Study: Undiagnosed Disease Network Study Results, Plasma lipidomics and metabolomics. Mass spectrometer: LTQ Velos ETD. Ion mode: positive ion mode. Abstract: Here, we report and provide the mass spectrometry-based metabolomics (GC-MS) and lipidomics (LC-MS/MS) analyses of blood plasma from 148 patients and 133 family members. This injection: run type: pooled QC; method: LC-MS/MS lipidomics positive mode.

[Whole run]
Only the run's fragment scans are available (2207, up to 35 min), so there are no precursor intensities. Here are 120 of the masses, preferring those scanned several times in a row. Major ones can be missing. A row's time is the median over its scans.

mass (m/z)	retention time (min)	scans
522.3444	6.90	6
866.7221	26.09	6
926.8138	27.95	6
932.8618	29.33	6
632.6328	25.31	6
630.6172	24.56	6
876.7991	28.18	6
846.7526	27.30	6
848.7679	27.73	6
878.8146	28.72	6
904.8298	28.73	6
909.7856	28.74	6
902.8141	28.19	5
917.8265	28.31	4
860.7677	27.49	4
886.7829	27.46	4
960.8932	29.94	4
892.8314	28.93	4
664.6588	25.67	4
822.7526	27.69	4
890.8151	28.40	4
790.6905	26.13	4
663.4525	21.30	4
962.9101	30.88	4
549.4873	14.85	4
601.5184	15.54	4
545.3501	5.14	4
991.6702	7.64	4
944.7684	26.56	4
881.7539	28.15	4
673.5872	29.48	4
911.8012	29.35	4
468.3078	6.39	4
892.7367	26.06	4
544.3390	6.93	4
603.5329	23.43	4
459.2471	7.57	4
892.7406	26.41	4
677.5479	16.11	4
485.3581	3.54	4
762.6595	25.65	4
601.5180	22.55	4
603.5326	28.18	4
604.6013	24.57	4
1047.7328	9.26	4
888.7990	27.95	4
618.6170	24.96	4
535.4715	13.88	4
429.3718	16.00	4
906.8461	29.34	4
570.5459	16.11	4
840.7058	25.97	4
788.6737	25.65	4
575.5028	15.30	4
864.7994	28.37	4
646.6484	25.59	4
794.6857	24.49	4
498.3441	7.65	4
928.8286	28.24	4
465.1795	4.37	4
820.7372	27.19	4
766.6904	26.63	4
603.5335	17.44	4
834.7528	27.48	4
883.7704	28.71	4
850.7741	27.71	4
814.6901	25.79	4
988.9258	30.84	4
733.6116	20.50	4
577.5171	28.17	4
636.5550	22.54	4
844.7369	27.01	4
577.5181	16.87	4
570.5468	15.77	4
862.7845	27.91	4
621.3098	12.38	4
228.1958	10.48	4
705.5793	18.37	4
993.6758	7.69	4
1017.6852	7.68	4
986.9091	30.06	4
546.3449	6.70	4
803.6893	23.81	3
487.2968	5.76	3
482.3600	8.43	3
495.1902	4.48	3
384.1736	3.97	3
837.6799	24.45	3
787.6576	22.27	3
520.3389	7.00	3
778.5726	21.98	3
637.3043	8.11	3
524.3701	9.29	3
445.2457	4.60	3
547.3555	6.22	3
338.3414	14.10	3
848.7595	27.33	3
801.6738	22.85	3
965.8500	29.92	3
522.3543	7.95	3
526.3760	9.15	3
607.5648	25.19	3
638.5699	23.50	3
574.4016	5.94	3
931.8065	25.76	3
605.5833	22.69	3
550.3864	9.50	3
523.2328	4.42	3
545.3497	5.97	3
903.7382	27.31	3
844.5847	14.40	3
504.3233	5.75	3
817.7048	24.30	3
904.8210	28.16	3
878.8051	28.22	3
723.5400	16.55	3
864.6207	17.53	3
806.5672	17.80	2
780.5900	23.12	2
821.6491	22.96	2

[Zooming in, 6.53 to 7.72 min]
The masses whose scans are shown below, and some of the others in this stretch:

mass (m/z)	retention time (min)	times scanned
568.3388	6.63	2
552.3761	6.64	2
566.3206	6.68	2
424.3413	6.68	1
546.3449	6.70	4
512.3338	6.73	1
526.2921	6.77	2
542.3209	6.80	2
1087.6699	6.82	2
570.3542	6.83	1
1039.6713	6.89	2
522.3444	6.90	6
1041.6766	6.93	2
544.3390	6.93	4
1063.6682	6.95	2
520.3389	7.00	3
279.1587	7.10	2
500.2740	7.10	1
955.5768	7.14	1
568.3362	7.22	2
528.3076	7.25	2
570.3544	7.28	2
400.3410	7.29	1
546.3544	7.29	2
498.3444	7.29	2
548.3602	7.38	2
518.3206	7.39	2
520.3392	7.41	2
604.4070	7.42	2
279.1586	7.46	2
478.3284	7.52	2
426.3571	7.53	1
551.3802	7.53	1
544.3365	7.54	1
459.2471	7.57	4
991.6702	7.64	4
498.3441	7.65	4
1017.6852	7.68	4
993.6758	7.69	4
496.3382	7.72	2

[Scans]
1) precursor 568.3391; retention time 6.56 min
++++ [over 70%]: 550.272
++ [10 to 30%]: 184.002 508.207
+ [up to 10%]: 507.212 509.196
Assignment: The ion is C30H51NO7P+. This scan alone may not settle the call. Some main peaks are unassigned, so the spectrum may be mixed.

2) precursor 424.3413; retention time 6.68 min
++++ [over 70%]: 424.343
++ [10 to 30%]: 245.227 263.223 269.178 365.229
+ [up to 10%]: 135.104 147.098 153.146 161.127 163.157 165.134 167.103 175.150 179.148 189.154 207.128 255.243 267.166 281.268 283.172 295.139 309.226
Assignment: Tentative composition C25H46NO4+.

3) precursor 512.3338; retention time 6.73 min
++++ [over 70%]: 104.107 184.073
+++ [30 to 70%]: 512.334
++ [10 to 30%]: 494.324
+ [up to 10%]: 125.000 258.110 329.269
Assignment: Tentatively the lipid LPC 16:0;O (C24H50NO8P, [M+H]+).
Peak formulas, by exact mass:
- m/z 104.107 C5H14NO+
- m/z 184.073 C5H15NO4P+
- m/z 258.110 C8H21NO6P+
- m/z 494.324 C24H49NO7P+ (loss of H2O)
- m/z 512.334 C24H51NO8P+ (precursor)

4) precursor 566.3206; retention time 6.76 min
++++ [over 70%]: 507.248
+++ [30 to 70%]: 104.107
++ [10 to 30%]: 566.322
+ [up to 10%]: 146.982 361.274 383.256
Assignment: Probably LPC 20:4, C28H50NO7P, as [M+Na]+.
Peak formulas, by exact mass:
- m/z 104.107 C5H14NO+
- m/z 146.982 C2H5NaO4P+
- m/z 507.248 C25H41NaO7P+ (loss of C3H9N)
- m/z 566.322 C28H50NNaO7P+ (precursor)

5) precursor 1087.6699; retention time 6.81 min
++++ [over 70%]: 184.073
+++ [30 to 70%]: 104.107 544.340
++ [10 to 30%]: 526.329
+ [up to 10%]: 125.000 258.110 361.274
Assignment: Tentative composition C56H101N2O14P2+.
Peak formulas, by exact mass:
- m/z 104.107 C5H14NO+
- m/z 184.073 C5H15NO4P+

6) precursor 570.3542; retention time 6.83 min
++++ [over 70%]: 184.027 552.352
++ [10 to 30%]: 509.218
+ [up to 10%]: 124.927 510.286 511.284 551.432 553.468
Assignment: The ion is C30H53NO7P+. This scan alone may not settle the call.

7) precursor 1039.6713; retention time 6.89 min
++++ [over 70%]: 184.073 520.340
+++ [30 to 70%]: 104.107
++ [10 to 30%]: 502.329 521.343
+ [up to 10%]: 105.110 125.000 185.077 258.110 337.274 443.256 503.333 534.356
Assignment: Tentative composition C52H101N2O14P2+.
Peak formulas, by exact mass:
- m/z 104.107 C5H14NO+
- m/z 184.073 C5H15NO4P+
- m/z 502.329 C26H49NO6P+

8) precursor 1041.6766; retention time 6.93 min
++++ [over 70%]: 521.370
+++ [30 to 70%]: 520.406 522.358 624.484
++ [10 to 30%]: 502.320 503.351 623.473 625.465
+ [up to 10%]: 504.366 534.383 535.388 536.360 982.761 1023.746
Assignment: Tentative composition C52H101N2O14P2+. The selected precursor is its M+2 isotope peak.

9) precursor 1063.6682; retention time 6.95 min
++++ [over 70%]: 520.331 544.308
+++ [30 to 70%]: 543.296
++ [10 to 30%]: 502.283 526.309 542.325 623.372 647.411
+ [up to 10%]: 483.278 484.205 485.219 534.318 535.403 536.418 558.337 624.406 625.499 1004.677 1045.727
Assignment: Tentative composition C60H96NaO14+. Some main peaks are unassigned, so the spectrum may be mixed.

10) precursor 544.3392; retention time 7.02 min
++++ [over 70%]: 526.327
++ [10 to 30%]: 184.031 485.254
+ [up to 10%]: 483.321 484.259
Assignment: The ion is C28H51NO7P+. This scan alone may not settle the call.

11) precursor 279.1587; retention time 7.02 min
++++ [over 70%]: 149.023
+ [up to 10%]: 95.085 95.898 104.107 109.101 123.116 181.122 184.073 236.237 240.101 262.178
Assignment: Tentatively Dibutyl phthalate, CCCCOC(=O)c1ccccc1C(=O)OCCCC or a related isomer (C16H22O4, [M+H]+).
Peak formulas, by exact mass:
- m/z 149.023 C8H5O3+

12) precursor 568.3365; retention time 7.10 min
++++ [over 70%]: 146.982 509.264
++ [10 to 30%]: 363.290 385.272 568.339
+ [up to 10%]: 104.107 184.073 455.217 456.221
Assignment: Probably LPC 20:3, C28H52NO7P, as [M+Na]+. This scan alone may not settle the call.
Peak formulas, by exact mass:
- m/z 146.982 C2H5NaO4P+
- m/z 363.290 C23H39O3+
- m/z 455.217 C21H37NaO7P+
- m/z 509.264 C25H43NaO7P+ (loss of C3H9N)
- m/z 568.339 C28H52NNaO7P+ (precursor)

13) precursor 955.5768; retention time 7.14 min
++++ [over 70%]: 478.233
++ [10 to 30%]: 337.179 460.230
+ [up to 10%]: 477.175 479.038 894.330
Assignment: Tentatively the lipid LPE 18:2 (C23H44NO7P, [2M+H]+). Another ion of the same compound would help confirm this.
Peak formulas, by exact mass:
- m/z 337.179 C22H25O3+
- m/z 478.233 C18H42NO9P2+

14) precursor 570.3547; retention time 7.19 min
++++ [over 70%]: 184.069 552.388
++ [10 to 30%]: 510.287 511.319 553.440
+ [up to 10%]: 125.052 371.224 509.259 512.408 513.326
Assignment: The ion is C30H53NO7P+. This scan alone may not settle the call. Some main peaks are unassigned, so the spectrum may be mixed.

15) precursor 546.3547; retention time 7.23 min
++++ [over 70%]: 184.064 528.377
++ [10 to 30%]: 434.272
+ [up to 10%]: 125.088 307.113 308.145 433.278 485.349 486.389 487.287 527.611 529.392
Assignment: Appears at about the same time as scan 12, and together they fit one molecule, C28H52NO7P, as [M+Na]+ there and [M+H]+ here. So this ion is probably C28H53NO7P+.

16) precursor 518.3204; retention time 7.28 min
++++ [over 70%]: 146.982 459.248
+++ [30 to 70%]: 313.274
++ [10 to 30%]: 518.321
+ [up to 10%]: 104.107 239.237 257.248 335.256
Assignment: Tentatively the lipid LPC 16:0 (C24H50NO7P, [M+Na]+).
Peak formulas, by exact mass:
- m/z 146.982 C2H5NaO4P+
- m/z 313.274 C19H37O3+
- m/z 459.248 C21H41NaO7P+ (loss of C3H9N)
- m/z 518.321 C24H50NNaO7P+ (precursor)

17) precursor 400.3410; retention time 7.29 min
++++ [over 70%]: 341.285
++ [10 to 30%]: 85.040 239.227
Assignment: The ion is C23H46NO4+. This scan alone may not settle the call. Some main peaks are unassigned, so the spectrum may be mixed.

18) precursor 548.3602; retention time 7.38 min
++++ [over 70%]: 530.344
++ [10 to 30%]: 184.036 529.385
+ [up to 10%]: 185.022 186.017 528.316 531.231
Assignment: Tentative composition C28H53NO7P+. The selected precursor is its M+2 isotope peak.

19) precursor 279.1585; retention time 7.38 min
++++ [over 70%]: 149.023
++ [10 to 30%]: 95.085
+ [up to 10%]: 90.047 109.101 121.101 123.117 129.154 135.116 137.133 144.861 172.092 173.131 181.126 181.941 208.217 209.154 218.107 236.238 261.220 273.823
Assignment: Tentatively Dibutyl phthalate, CCCCOC(=O)c1ccccc1C(=O)OCCCC or a related isomer (C16H22O4, [M+H]+).
Peak formulas, by exact mass:
- m/z 95.085 C7H11+
- m/z 109.101 C8H13+
- m/z 123.117 C9H15+
- m/z 137.133 C10H17+
- m/z 149.023 C8H5O3+

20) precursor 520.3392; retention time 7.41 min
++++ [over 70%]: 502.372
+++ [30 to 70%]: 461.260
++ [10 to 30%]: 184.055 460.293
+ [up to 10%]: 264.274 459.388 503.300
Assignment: Tentative composition C26H51NO7P+. This scan alone may not settle the call. Some main peaks are unassigned, so the spectrum may be mixed.

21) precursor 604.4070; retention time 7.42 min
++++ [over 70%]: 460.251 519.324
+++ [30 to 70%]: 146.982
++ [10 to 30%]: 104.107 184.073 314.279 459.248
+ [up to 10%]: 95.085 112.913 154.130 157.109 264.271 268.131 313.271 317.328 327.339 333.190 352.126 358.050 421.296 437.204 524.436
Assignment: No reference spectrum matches. No formula scored well. Small ions: 104.107 C5H14NO+, 95.085 C7H11+.

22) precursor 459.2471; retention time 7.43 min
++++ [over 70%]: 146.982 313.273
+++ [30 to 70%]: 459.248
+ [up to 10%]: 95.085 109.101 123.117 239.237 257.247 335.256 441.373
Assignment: Tentatively C=COP(=O)(O)OCC(O)COC(=O)CCCCCCCCCCCCCCC or a related isomer (C21H41O7P, [M+Na]+).
Peak formulas, by exact mass:
- m/z 146.982 C2H5NaO4P+
- m/z 257.247 C16H33O2+
- m/z 313.273 C19H37O3+
- m/z 459.248 C21H41NaO7P+ (precursor)
Chance of each structure for C21H41O7P [M+Na]+:
- 0.25 C=COP(=O)(O)OCC(O)COC(=O)CCCCCCCCCCCCCCC
- 0.10 CCCCCCCCCCCCCCCC(=O)OCC(O)COP1(=O)OCCO1 (in silico)
- 0.65 something else

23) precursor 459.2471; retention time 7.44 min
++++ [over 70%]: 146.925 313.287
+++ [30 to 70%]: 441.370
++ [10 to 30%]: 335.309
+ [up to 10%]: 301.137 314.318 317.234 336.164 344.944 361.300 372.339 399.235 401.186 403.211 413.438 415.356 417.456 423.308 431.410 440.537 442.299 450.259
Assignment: Tentative composition C21H41NaO7P+. This scan alone may not settle the call. Some main peaks are unassigned, so the spectrum may be mixed.

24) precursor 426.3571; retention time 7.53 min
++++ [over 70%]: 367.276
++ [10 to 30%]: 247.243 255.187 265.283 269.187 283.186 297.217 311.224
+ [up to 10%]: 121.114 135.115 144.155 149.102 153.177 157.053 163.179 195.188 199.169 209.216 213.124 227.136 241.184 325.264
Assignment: Tentative composition C25H48NO4+. Some main peaks are unassigned, so the spectrum may be mixed.

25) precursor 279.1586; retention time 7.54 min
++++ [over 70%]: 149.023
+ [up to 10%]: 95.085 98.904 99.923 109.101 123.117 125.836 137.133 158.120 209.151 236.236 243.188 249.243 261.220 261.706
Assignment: Tentatively Dibutyl phthalate, CCCCOC(=O)c1ccccc1C(=O)OCCCC or a related isomer (C16H22O4, [M+H]+).
Peak formulas, by exact mass:
- m/z 95.085 C7H11+
- m/z 109.101 C8H13+
- m/z 123.117 C9H15+
- m/z 149.023 C8H5O3+

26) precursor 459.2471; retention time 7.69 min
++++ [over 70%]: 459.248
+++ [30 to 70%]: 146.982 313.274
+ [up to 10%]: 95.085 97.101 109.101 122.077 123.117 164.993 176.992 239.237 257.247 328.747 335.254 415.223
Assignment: Tentatively C=COP(=O)(O)OCC(O)COC(=O)CCCCCCCCCCCCCCC or a related isomer (C21H41O7P, [M+Na]+).
Peak formulas, by exact mass:
- m/z 146.982 C2H5NaO4P+
- m/z 313.274 C19H37O3+
- m/z 415.223 C19H37NaO6P+ (loss of C2H4O)
- m/z 459.248 C21H41NaO7P+ (precursor)
Chance of each structure for C21H41O7P [M+Na]+:
- 0.25 C=COP(=O)(O)OCC(O)COC(=O)CCCCCCCCCCCCCCC
- 0.10 CCCCCCCCCCCCCCCC(=O)OCC(O)COP1(=O)OCCO1 (in silico)
- 0.65 something else

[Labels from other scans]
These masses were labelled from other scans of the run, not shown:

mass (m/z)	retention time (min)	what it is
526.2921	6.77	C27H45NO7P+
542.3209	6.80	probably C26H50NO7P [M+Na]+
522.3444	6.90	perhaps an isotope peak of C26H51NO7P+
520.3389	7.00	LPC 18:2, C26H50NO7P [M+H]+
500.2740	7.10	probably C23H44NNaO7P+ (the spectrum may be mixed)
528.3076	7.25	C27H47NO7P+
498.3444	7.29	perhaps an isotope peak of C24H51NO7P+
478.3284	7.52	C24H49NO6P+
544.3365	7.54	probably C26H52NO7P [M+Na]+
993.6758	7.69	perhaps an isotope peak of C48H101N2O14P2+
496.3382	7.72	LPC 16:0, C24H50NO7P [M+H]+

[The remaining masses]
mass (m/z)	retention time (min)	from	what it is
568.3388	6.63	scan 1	probably C30H51NO7P+ (the spectrum may be mixed)
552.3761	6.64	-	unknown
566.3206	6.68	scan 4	likely LPC 20:4, C28H50NO7P [M+Na]+
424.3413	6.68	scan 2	tentatively C25H46NO4+
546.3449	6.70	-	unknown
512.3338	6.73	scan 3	tentatively LPC 16:0;O, C24H50NO8P [M+H]+
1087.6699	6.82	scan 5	tentatively C56H101N2O14P2+
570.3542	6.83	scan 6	probably C30H53NO7P+
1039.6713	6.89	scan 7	tentatively C52H101N2O14P2+
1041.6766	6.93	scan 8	perhaps an isotope peak of C52H101N2O14P2+
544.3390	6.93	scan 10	probably C28H51NO7P+
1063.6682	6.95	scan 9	tentatively C60H96NaO14+ (the spectrum may be mixed)
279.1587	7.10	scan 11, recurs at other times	tentatively Dibutyl phthalate or an isomer, C16H22O4 [M+H]+, usually a lab contaminant (perhaps background, or a peak's tail)
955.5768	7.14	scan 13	tentatively LPE 18:2, C23H44NO7P [2M+H]+
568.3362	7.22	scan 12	likely LPC 20:3, C28H52NO7P [M+Na]+
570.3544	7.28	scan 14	probably C30H53NO7P+ (the spectrum may be mixed)
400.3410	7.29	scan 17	probably C23H46NO4+ (the spectrum may be mixed)
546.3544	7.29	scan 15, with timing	probably [M+H]+ of the molecule that gives 568.3362 (likely LPC 20:3)
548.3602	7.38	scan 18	perhaps an isotope peak of C28H53NO7P+
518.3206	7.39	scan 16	tentatively LPC 16:0, C24H50NO7P [M+Na]+
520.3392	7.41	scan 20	tentatively C26H51NO7P+ (the spectrum may be mixed)
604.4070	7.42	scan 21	unknown
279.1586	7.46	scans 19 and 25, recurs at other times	tentatively Dibutyl phthalate or an isomer, C16H22O4 [M+H]+, usually a lab contaminant (perhaps background, or a peak's tail)
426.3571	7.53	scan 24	tentatively C25H48NO4+ (the spectrum may be mixed)
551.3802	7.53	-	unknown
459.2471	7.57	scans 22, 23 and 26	tentatively C=COP(=O)(O)OCC(O)COC(=O)CCCCCCCCCCCCCCC or an isomer, C21H41O7P [M+Na]+
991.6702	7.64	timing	probably [2M+H]+ of the molecule that gives 496.3382 (LPC 16:0)
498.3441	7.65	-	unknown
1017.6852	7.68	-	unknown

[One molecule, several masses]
- At 7.22 min, 2 masses probably come from one molecule, likely LPC 20:3 (C28H52NO7P): 568.3362 [M+Na]+ and 546.3544 [M+H]+.
- At 7.72 min, 2 masses probably come from one molecule, LPC 16:0 (C24H50NO7P): 496.3382 [M+H]+ and 991.6702 [2M+H]+.